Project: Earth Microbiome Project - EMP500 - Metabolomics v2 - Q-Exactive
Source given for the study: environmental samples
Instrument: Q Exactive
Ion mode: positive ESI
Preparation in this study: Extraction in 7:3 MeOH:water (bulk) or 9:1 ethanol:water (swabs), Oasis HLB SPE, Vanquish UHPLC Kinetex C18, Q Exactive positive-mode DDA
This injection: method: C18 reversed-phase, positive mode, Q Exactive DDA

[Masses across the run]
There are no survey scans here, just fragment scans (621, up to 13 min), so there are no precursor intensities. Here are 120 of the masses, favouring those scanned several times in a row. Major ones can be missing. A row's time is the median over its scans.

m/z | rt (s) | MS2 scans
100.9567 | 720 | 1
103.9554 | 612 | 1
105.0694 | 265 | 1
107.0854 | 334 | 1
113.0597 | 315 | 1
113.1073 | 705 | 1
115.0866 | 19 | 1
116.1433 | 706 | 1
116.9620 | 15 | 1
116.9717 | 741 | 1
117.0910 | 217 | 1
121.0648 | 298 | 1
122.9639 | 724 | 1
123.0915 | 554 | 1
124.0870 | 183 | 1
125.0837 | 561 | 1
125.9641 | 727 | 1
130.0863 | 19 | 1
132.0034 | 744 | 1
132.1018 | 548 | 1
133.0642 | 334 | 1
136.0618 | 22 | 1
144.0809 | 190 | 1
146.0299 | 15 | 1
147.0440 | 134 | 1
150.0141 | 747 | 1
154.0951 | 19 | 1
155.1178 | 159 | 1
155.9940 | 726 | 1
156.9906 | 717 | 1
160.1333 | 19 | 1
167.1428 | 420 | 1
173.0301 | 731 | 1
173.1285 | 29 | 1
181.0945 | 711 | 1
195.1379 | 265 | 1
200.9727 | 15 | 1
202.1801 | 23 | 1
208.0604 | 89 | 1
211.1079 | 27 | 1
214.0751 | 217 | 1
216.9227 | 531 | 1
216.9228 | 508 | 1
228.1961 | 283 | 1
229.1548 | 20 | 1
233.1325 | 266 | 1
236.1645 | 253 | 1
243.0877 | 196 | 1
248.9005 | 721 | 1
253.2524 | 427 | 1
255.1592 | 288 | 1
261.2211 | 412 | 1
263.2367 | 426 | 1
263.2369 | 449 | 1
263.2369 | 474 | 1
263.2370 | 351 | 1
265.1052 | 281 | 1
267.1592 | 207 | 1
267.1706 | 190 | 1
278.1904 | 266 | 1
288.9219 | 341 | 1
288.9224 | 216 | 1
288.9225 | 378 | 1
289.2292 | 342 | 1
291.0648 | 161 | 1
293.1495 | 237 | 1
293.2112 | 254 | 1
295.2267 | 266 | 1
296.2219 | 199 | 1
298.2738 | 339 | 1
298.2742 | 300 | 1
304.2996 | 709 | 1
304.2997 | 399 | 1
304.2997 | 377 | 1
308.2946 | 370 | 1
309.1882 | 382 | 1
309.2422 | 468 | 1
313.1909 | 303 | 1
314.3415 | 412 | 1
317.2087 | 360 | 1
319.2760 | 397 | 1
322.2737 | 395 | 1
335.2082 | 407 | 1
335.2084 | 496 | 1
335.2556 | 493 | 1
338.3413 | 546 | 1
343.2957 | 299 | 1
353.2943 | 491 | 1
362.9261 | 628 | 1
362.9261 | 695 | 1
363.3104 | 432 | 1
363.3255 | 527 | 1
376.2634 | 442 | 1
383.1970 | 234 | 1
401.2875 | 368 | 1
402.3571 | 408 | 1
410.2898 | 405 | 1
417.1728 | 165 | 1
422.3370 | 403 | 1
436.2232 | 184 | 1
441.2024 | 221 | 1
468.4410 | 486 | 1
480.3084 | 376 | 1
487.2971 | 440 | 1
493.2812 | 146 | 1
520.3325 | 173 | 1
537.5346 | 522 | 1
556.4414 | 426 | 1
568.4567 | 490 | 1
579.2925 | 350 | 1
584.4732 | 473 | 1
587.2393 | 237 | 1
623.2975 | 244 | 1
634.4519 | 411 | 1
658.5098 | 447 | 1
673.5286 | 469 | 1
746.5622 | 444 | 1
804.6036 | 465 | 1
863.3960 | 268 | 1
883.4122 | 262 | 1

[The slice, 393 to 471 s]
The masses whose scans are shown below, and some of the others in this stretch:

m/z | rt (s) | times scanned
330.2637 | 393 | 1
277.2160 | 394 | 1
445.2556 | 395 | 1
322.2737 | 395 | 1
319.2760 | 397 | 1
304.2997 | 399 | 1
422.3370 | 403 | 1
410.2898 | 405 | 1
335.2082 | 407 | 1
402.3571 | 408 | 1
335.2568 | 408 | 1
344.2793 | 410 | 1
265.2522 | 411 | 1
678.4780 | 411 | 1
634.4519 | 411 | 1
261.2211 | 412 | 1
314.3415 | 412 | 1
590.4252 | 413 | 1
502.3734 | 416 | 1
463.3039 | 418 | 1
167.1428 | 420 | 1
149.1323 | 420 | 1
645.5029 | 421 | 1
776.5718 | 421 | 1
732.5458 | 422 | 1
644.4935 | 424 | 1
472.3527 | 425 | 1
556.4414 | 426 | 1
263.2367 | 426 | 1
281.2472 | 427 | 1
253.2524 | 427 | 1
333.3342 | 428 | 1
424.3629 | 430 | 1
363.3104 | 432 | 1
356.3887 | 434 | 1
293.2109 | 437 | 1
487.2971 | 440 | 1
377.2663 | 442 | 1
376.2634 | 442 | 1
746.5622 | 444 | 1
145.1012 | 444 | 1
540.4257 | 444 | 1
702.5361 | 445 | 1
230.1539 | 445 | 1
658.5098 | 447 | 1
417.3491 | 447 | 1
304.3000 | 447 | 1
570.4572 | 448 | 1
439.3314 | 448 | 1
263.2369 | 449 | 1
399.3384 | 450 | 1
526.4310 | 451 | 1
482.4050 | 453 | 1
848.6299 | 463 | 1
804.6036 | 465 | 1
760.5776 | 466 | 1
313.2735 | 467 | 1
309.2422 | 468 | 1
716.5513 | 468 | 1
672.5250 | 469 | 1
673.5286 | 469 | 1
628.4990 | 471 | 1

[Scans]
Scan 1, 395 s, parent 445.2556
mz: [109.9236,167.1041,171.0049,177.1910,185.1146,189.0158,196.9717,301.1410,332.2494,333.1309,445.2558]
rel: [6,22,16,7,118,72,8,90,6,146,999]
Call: Likely formula C24H38O6 ([M+Na]+, ion C24H38NaO6+).
Assigned peaks: 167.1041: C8H16NaO2+; 185.1146: C8H18NaO3+; 189.0158: C8H6NaO4+; 301.1410: C16H22NaO4+ (C8H16O2 lost); 333.1309: C16H22NaO6+ (C8H16 lost); 445.2558: C24H38NaO6+ precursor

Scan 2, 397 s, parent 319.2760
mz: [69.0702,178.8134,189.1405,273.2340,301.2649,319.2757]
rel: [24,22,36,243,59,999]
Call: Likely formula C18H39O2P ([M+H]+, ion C18H40O2P+).
Structure candidates for C18H39O2P [M+H]+, most likely first: 6-dihexylphosphorylhexan-1-ol, CCCCCCP(=O)(CCCCCC)CCCCCCO (0.33); 2-[bis(2-ethylhexyl)phosphoryl]ethanol, CCCCC(CC)CP(=O)(CCO)CC(CC)CCCC (0.14); 2-[ethyl(tetradecyl)phosphoryl]ethanol, CCCCCCCCCCCCCCP(=O)(CC)CCO (0.12); 3-[[ethoxy(2-ethylhexyl)phosphoryl]methyl]heptane, CCCCC(CC)CP(=O)(CC(CC)CCCC)OCC (0.11); 3-[methyl(tetradecyl)phosphoryl]propan-1-ol, CCCCCCCCCCCCCCP(C)(=O)CCCO (0.09); not listed (0.21)

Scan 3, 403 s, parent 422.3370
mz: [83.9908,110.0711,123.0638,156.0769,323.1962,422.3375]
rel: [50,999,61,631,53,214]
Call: [M+H]+ of C24H43N3O3; probably 3-(1H-imidazol-5-yl)-2-(octadecanoylamino)propanoic acid, CCCCCCCCCCCCCCCCCC(=O)NC(Cc1cnc[nH]1)C(=O)O or a near isomer.
Assigned peaks: 110.0711: C5H8N3+; 156.0769: C6H10N3O2+; 422.3375: C24H44N3O3+ precursor
Structure candidates for C24H43N3O3 [M+H]+, most likely first: 3-(1H-imidazol-5-yl)-2-(octadecanoylamino)propanoic acid, CCCCCCCCCCCCCCCCCC(=O)NC(Cc1cnc[nH]1)C(=O)O (0.24); not listed (0.76)

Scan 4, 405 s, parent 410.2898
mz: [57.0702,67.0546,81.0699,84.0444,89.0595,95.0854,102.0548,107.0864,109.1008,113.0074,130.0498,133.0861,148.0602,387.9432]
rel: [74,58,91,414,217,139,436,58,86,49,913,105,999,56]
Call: Likely formula C23H39NO5 ([M+H]+, ion C23H40NO5+). Class: Carboxylic acids and derivatives.
Assigned peaks: 57.0702: C4H9+; 67.0546: C5H7+; 81.0699: C6H9+; 84.0444: C4H6NO+; 95.0854: C7H11+; 102.0548: C4H8NO2+; 107.0864: C8H11+; 109.1008: C8H13+; 130.0498: C5H8NO3+; 148.0602: C5H10NO4+

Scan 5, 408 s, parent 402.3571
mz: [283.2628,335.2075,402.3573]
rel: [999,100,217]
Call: Ion formula C23H48NO4+; adduct and structure open.
Assigned peaks: 283.2628: C18H35O2+ (C5H13NO2 lost); 402.3573: C23H48NO4+ precursor
Structure candidates for C23H48NO4 [M]+, most likely first: 2-hexadecanoyloxyethyl-bis(2-hydroxyethyl)-methylazanium, CCCCCCCCCCCCCCCC(=O)OCC[N+](C)(CCO)CCO (0.37); not listed (0.63)

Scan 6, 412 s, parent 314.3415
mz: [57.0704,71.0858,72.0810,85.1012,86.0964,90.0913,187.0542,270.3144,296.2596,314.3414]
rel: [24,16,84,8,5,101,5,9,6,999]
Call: [M]+ of C20H44NO; probably hexadecyl-(2-hydroxyethyl)-dimethylazanium, CCCCCCCCCCCCCCCC[N+](C)(C)CCO or a near isomer. Class: Organonitrogen compounds.
Assigned peaks: 57.0704: C4H9+; 71.0858: C5H11+; 72.0810: C4H10N+; 85.1012: C6H13+; 86.0964: C5H12N+; 90.0913: C4H12NO+; 314.3414: C20H44NO+ precursor

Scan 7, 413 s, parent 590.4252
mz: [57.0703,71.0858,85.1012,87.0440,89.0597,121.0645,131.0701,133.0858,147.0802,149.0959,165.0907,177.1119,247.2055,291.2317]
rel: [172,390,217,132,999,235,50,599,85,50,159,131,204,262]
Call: Level 3: related to the [M+NH4]+ ion of Nonoxynol-9, CCCCCCCCCc1ccc(OCCOCCOCCOCCOCCOCCOCCOCCOCCO)cc1, with -C2H4O (-44.0262 Da). Formula C31H56O9, [M+NH4]+.
Assigned peaks: 57.0703: C4H9+; 71.0858: C5H11+; 85.1012: C6H13+; 87.0440: C4H7O2+; 121.0645: C8H9O+; 131.0701: C6H11O3+; 147.0802: C10H11O+; 149.0959: C10H13O+; 165.0907: C10H13O2+; 247.2055: C17H27O+; 291.2317: C19H31O2+

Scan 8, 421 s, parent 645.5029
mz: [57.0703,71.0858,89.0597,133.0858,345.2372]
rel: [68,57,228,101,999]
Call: Formula candidates: C35H69N2O8+, score 0.14. Fragments with one fitting formula: 133.0858 C6H13O3+, 89.0597 C4H9O2+, 71.0858 C5H11+, 57.0703 C4H9+.

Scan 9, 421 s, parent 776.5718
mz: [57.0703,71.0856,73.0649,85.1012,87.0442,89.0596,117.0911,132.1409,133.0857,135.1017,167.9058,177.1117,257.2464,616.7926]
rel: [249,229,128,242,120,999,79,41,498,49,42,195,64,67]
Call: Likely formula C38H78O14 ([M+NH4]+, ion C38H82NO14+).
Assigned peaks: 57.0703: C4H9+; 71.0856: C5H11+; 73.0649: C4H9O+; 85.1012: C6H13+; 87.0442: C4H7O2+; 89.0596: C4H9O2+; 117.0911: C6H13O2+; 133.0857: C6H13O3+; 135.1017: C6H15O3+; 177.1117: C8H17O4+
Structure candidates for C38H78O14 [M+NH4]+, most likely first: CCCCCCCCCCCCOCCOCCOCCOCCOCCOCCOCCOCCOCCOCCOCCOCCOCCO (0.47); not listed (0.53)

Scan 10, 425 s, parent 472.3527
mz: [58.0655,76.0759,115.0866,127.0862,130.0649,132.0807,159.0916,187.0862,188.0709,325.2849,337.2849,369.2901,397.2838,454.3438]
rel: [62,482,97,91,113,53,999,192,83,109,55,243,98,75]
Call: Likely formula C28H45N3O3 ([M+H]+, ion C28H46N3O3+).
Assigned peaks: 58.0655: C3H8N+; 76.0759: C3H10NO+; 115.0866: C5H11N2O+; 127.0862: C6H11N2O+; 130.0649: C9H8N+; 132.0807: C9H10N+; 159.0916: C10H11N2+; 187.0862: C11H11N2O+; 188.0709: C11H10NO2+; 325.2849: C19H37N2O2+ (C9H9NO lost); 337.2849: C20H37N2O2+ (C8H9NO lost); 369.2901: C24H37N2O+ (C4H9NO2 lost); 397.2838: C25H37N2O2+ (C3H9NO lost); 454.3438: C28H44N3O2+ (H2O lost)

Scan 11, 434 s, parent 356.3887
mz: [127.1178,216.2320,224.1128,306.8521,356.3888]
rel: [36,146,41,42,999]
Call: Ion formula C23H50NO+; adduct and structure open.
Assigned peaks: 216.2320: C13H30NO+ (C10H20 lost); 356.3888: C23H50NO+ precursor

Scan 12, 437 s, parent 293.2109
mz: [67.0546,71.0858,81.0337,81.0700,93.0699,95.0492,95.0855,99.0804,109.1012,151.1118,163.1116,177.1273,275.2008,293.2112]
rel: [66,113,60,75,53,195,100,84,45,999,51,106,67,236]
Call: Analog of FA 18:3;O; mass difference -2.0157, -H2. Likely C18H28O3, observed as [M+H]+. The formula is firmer than the structure.
Assigned peaks: 67.0546: C5H7+; 71.0858: C5H11+; 81.0337: C5H5O+; 81.0700: C6H9+; 93.0699: C7H9+; 95.0492: C6H7O+ (C12H22O2 lost); 95.0855: C7H11+ (C11H18O3 lost); 99.0804: C6H11O+ (C12H18O2 lost); 109.1012: C8H13+ (C10H16O3 lost); 151.1118: C10H15O+ (C8H14O2 lost); 163.1116: C11H15O+ (C7H14O2 lost); 177.1273: C12H17O+ (C6H12O2 lost); 275.2008: C18H27O2+ (H2O lost); 293.2112: C18H29O3+ precursor

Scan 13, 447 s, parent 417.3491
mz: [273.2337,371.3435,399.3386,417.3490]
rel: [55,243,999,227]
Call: Likely formula C24H49O3P ([M+H]+, ion C24H50O3P+).
Structure candidates for C24H49O3P [M+H]+, most likely first: CCCCCCCCP(=O)(CCCCCCCC)CCCCCCCC(=O)O (in silico) (0.14); not listed (0.86)

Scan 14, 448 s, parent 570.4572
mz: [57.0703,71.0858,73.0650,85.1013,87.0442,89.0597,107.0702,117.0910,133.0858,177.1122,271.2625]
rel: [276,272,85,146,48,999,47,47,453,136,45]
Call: Tentatively CCCCCCCCCCCCCOCCOCCOCCOCCOCCOCCOCCOCCO or a related isomer (C29H60O9, [M+NH4]+). Class: Organooxygen compounds.
Assigned peaks: 57.0703: C4H9+; 71.0858: C5H11+; 73.0650: C4H9O+; 85.1013: C6H13+; 87.0442: C4H7O2+; 89.0597: C4H9O2+; 107.0702: C4H11O3+; 117.0910: C6H13O2+; 133.0858: C6H13O3+; 177.1122: C8H17O4+; 271.2625: C17H35O2+
Structure candidates for C29H60O9 [M+NH4]+, most likely first: CCCCCCCCCCCCCOCCOCCOCCOCCOCCOCCOCCOCCO (0.41); CC(C)CCCCCCCCCCOCCOCCOCCOCCOCCOCCOCCOCCO (0.10); not listed (0.49)

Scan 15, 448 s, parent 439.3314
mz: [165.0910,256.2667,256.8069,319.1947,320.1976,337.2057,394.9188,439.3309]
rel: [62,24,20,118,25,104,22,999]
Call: Comes out with scan 13, and together they fit one molecule, C24H49O3P, as [M+H]+ there and [M+Na]+ here. So this ion is probably C24H49NaO3P+.

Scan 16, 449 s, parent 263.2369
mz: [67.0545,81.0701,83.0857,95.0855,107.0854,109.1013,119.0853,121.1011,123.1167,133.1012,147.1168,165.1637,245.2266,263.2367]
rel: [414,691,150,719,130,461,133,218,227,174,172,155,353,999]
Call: Ion formula C18H31O+; adduct and structure open. Class: Fatty Acyls.
Assigned peaks: 67.0545: C5H7+ (C13H24O lost); 81.0701: C6H9+ (C12H22O lost); 83.0857: C6H11+ (C12H20O lost); 95.0855: C7H11+ (C11H20O lost); 107.0854: C8H11+ (C10H20O lost); 109.1013: C8H13+ (C10H18O lost); 119.0853: C9H11+ (C9H20O lost); 121.1011: C9H13+ (C9H18O lost); 123.1167: C9H15+ (C9H16O lost); 133.1012: C10H13+ (C8H18O lost); 147.1168: C11H15+ (C7H16O lost); 165.1637: C12H21+ (C6H10O lost); 245.2266: C18H29+ (H2O lost); 263.2367: C18H31O+ precursor

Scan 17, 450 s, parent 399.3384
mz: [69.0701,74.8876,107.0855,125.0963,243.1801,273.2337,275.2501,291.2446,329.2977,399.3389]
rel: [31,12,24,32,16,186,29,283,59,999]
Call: Ion formula C24H48O2P+; adduct and structure open. Another ion of the same compound would help confirm this.
Assigned peaks: 291.2446: C16H36O2P+ (C8H12 lost); 399.3389: C24H48O2P+ precursor

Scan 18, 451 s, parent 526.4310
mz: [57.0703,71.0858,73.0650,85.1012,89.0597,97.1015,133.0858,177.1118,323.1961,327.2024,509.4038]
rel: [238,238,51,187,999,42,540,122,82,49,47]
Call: Tentatively CCCCCCCCCCCCCOCCOCCOCCOCCOCCOCCOCCO or a related isomer (C27H56O8, [M+NH4]+). Class: Organooxygen compounds.
Assigned peaks: 57.0703: C4H9+; 71.0858: C5H11+; 73.0650: C4H9O+; 85.1012: C6H13+; 97.1015: C7H13+; 327.2024: C14H31O8+ (C13H29N lost); 509.4038: C27H57O8+ (NH3 lost)

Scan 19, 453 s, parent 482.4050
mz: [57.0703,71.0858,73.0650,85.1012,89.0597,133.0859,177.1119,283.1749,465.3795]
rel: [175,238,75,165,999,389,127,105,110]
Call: Likely formula C25H52O7 ([M+NH4]+, ion C25H56NO7+). Class: Organooxygen compounds.
Assigned peaks: 57.0703: C4H9+; 71.0858: C5H11+; 73.0650: C4H9O+; 85.1012: C6H13+; 283.1749: C12H27O7+ (C13H29N lost); 465.3795: C25H53O7+ (NH3 lost)

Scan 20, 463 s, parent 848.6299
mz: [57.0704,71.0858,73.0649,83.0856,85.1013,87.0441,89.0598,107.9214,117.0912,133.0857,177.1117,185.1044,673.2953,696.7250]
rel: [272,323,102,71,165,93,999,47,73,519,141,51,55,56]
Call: Likely formula C42H86O15 ([M+NH4]+, ion C42H90NO15+). Class: Organooxygen compounds.
Assigned peaks: 57.0704: C4H9+; 71.0858: C5H11+; 73.0649: C4H9O+; 83.0856: C6H11+; 85.1013: C6H13+; 87.0441: C4H7O2+; 89.0598: C4H9O2+; 117.0912: C6H13O2+; 133.0857: C6H13O3+; 177.1117: C8H17O4+

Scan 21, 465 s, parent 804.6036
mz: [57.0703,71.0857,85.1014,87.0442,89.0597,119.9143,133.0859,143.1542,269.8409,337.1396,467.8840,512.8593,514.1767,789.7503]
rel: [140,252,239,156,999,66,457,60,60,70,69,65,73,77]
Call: Likely formula C40H82O14 ([M+NH4]+, ion C40H86NO14+). Class: Organooxygen compounds.
Assigned peaks: 57.0703: C4H9+; 71.0857: C5H11+; 85.1014: C6H13+; 87.0442: C4H7O2+; 89.0597: C4H9O2+; 133.0859: C6H13O3+
Structure candidates for C40H82O14 [M+NH4]+, most likely first: CCCCCCCCCCCCCCOCCOCCOCCOCCOCCOCCOCCOCCOCCOCCOCCOCCOCCO (0.51); not listed (0.49)

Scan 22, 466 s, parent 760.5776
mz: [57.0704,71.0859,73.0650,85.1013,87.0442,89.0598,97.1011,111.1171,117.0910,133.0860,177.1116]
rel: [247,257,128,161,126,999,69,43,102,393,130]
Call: Tentatively CCCCCCCCCCCCCCOCCOCCOCCOCCOCCOCCOCCOCCOCCOCCOCCOCCO or a related isomer (C38H78O13, [M+NH4]+). Class: Organooxygen compounds.
Assigned peaks: 57.0704: C4H9+; 71.0859: C5H11+; 73.0650: C4H9O+; 85.1013: C6H13+; 87.0442: C4H7O2+; 89.0598: C4H9O2+; 97.1011: C7H13+; 111.1171: C8H15+; 117.0910: C6H13O2+; 133.0860: C6H13O3+; 177.1116: C8H17O4+

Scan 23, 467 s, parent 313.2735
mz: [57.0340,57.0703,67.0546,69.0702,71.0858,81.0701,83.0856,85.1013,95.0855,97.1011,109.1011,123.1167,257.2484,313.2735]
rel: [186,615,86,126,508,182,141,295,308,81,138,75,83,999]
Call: Ion formula C19H37O3+; adduct and structure open. Class: Glycerolipids.
Assigned peaks: 57.0340: C3H5O+; 57.0703: C4H9+; 67.0546: C5H7+; 69.0702: C5H9+; 71.0858: C5H11+; 81.0701: C6H9+; 83.0856: C6H11+; 85.1013: C6H13+; 95.0855: C7H11+; 97.1011: C7H13+; 109.1011: C8H13+; 123.1167: C9H15+ (C10H22O3 lost); 257.2484: C16H33O2+ (C3H4O lost); 313.2735: C19H37O3+ precursor

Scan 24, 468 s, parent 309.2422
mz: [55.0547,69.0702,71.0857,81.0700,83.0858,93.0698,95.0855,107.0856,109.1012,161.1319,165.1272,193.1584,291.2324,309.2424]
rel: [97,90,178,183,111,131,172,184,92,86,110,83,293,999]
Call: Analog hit: FA 18:3;O | [M+H]+ | delta +14.0157 | +CH2. Likely C19H32O3, observed as [M+H]+. Most simply one more CH2 (methylated form or homolog), position undetermined. The link is tentative.
Assigned peaks: 55.0547: C4H7+; 69.0702: C5H9+; 71.0857: C5H11+; 81.0700: C6H9+; 83.0858: C6H11+; 93.0698: C7H9+; 95.0855: C7H11+; 107.0856: C8H11+; 109.1012: C8H13+; 161.1319: C12H17+ (C7H16O3 lost); 165.1272: C11H17O+ (C8H16O2 lost); 193.1584: C13H21O+ (C6H12O2 lost); 291.2324: C19H31O2+ (H2O lost); 309.2424: C19H33O3+ precursor

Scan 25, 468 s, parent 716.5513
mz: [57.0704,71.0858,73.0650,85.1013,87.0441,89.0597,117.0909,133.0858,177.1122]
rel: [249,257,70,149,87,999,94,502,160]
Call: Tentatively CCCCCCCCCCCCCCOCCOCCOCCOCCOCCOCCOCCOCCOCCOCCOCCO or a related isomer (C36H74O12, [M+NH4]+). Class: Organooxygen compounds.
Assigned peaks: 57.0704: C4H9+; 71.0858: C5H11+; 73.0650: C4H9O+; 85.1013: C6H13+; 87.0441: C4H7O2+; 89.0597: C4H9O2+; 117.0909: C6H13O2+; 133.0858: C6H13O3+; 177.1122: C8H17O4+

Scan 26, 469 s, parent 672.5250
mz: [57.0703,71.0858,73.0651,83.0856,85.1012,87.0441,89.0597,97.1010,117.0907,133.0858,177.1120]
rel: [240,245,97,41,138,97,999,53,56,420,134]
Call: Tentatively CCCCCCCCCCCCCCOCCOCCOCCOCCOCCOCCOCCOCCOCCOCCO or a related isomer (C34H70O11, [M+NH4]+). Class: Organooxygen compounds.
Assigned peaks: 57.0703: C4H9+; 71.0858: C5H11+; 73.0651: C4H9O+; 83.0856: C6H11+; 85.1012: C6H13+; 87.0441: C4H7O2+; 89.0597: C4H9O2+; 97.1010: C7H13+; 117.0907: C6H13O2+; 133.0858: C6H13O3+; 177.1120: C8H17O4+

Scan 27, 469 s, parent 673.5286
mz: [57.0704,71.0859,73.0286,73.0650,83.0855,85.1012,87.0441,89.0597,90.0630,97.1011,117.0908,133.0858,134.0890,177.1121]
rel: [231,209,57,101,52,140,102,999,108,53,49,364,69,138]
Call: Tentatively CCCCCCCCCCCCCCOCCOCCOCCOCCOCCOCCOCCOCCOCCOCCO or a related isomer (C34H70O11, [M+NH4]+). Class: Organooxygen compounds. What was isolated is the M+1 isotope of that ion.

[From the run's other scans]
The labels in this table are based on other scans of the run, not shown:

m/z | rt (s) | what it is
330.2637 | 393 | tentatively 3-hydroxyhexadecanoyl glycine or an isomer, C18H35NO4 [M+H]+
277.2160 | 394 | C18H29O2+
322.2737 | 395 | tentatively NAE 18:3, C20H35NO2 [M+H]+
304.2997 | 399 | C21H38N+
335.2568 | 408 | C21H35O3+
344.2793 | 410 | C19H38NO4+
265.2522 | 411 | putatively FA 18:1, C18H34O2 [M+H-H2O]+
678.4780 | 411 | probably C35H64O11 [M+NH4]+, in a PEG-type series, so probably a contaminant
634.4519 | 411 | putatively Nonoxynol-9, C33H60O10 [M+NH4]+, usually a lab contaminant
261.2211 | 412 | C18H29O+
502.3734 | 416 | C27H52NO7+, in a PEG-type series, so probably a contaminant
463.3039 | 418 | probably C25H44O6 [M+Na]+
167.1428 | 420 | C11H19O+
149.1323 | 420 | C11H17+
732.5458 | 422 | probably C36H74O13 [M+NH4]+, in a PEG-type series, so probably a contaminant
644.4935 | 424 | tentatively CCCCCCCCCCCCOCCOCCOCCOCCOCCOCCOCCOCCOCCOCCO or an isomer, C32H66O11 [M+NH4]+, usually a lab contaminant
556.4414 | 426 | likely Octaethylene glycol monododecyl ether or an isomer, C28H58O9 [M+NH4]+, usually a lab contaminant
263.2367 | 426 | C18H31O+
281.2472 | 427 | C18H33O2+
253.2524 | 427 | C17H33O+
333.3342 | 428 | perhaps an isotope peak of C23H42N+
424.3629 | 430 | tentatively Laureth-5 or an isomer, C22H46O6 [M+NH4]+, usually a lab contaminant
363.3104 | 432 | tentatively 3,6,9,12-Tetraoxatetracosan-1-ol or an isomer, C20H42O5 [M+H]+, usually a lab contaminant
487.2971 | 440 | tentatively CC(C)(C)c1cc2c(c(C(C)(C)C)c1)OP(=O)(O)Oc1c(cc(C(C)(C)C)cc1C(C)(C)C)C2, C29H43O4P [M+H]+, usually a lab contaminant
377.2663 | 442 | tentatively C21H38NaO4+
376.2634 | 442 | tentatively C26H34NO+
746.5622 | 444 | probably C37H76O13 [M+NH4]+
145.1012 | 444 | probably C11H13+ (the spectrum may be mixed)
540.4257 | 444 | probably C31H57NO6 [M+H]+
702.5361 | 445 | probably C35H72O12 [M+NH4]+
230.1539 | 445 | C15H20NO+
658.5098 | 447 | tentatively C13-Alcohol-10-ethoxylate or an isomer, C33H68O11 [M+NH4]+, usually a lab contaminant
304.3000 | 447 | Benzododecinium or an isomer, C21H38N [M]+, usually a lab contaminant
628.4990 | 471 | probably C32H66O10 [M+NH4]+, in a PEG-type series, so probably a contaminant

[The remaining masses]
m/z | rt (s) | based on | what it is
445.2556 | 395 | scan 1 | probably C24H38O6 [M+Na]+
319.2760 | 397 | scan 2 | probably C18H39O2P [M+H]+
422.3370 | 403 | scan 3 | likely 3-(1H-imidazol-5-yl)-2-(octadecanoylamino)propanoic acid or an isomer, C24H43N3O3 [M+H]+
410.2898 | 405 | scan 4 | probably C23H39NO5 [M+H]+
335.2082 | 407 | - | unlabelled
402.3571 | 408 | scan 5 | C23H48NO4+
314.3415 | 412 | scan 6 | likely hexadecyl-(2-hydroxyethyl)-dimethylazanium or an isomer, C20H44NO [M]+, usually a lab contaminant
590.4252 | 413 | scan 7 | probably C31H56O9 [M+NH4]+, in a PEG-type series, so probably a contaminant
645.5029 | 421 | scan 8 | unlabelled
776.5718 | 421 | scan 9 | probably C38H78O14 [M+NH4]+, in a PEG-type series, so probably a contaminant
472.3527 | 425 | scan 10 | probably C28H45N3O3 [M+H]+
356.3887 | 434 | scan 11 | C23H50NO+
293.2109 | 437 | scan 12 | probably C18H28O3 [M+H]+
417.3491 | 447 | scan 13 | probably C24H49O3P [M+H]+
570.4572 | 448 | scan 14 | tentatively CCCCCCCCCCCCCOCCOCCOCCOCCOCCOCCOCCOCCO or an isomer, C29H60O9 [M+NH4]+, usually a lab contaminant
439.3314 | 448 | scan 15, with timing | probably [M+Na]+ of the molecule that gives 417.3491 (C24H49O3P)
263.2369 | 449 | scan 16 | C18H31O+
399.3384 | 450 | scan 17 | probably C24H48O2P+
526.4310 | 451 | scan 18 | tentatively CCCCCCCCCCCCCOCCOCCOCCOCCOCCOCCOCCO or an isomer, C27H56O8 [M+NH4]+, usually a lab contaminant
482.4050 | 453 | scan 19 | probably C25H52O7 [M+NH4]+
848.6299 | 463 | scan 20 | probably C42H86O15 [M+NH4]+, in a PEG-type series, so probably a contaminant
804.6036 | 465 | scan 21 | probably C40H82O14 [M+NH4]+, in a PEG-type series, so probably a contaminant
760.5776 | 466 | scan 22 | tentatively CCCCCCCCCCCCCCOCCOCCOCCOCCOCCOCCOCCOCCOCCOCCOCCOCCO or an isomer, C38H78O13 [M+NH4]+, usually a lab contaminant
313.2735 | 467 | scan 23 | C19H37O3+
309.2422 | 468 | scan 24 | probably C19H32O3 [M+H]+
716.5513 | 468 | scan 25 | tentatively CCCCCCCCCCCCCCOCCOCCOCCOCCOCCOCCOCCOCCOCCOCCOCCO or an isomer, C36H74O12 [M+NH4]+, usually a lab contaminant
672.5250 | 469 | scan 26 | tentatively CCCCCCCCCCCCCCOCCOCCOCCOCCOCCOCCOCCOCCOCCOCCO or an isomer, C34H70O11 [M+NH4]+, usually a lab contaminant
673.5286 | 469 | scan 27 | perhaps an isotope peak of C34H74NO11+

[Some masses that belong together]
- At 447 s, 2 masses probably come from one molecule, C24H49O3P: 417.3491 [M+H]+ and 439.3314 [M+Na]+.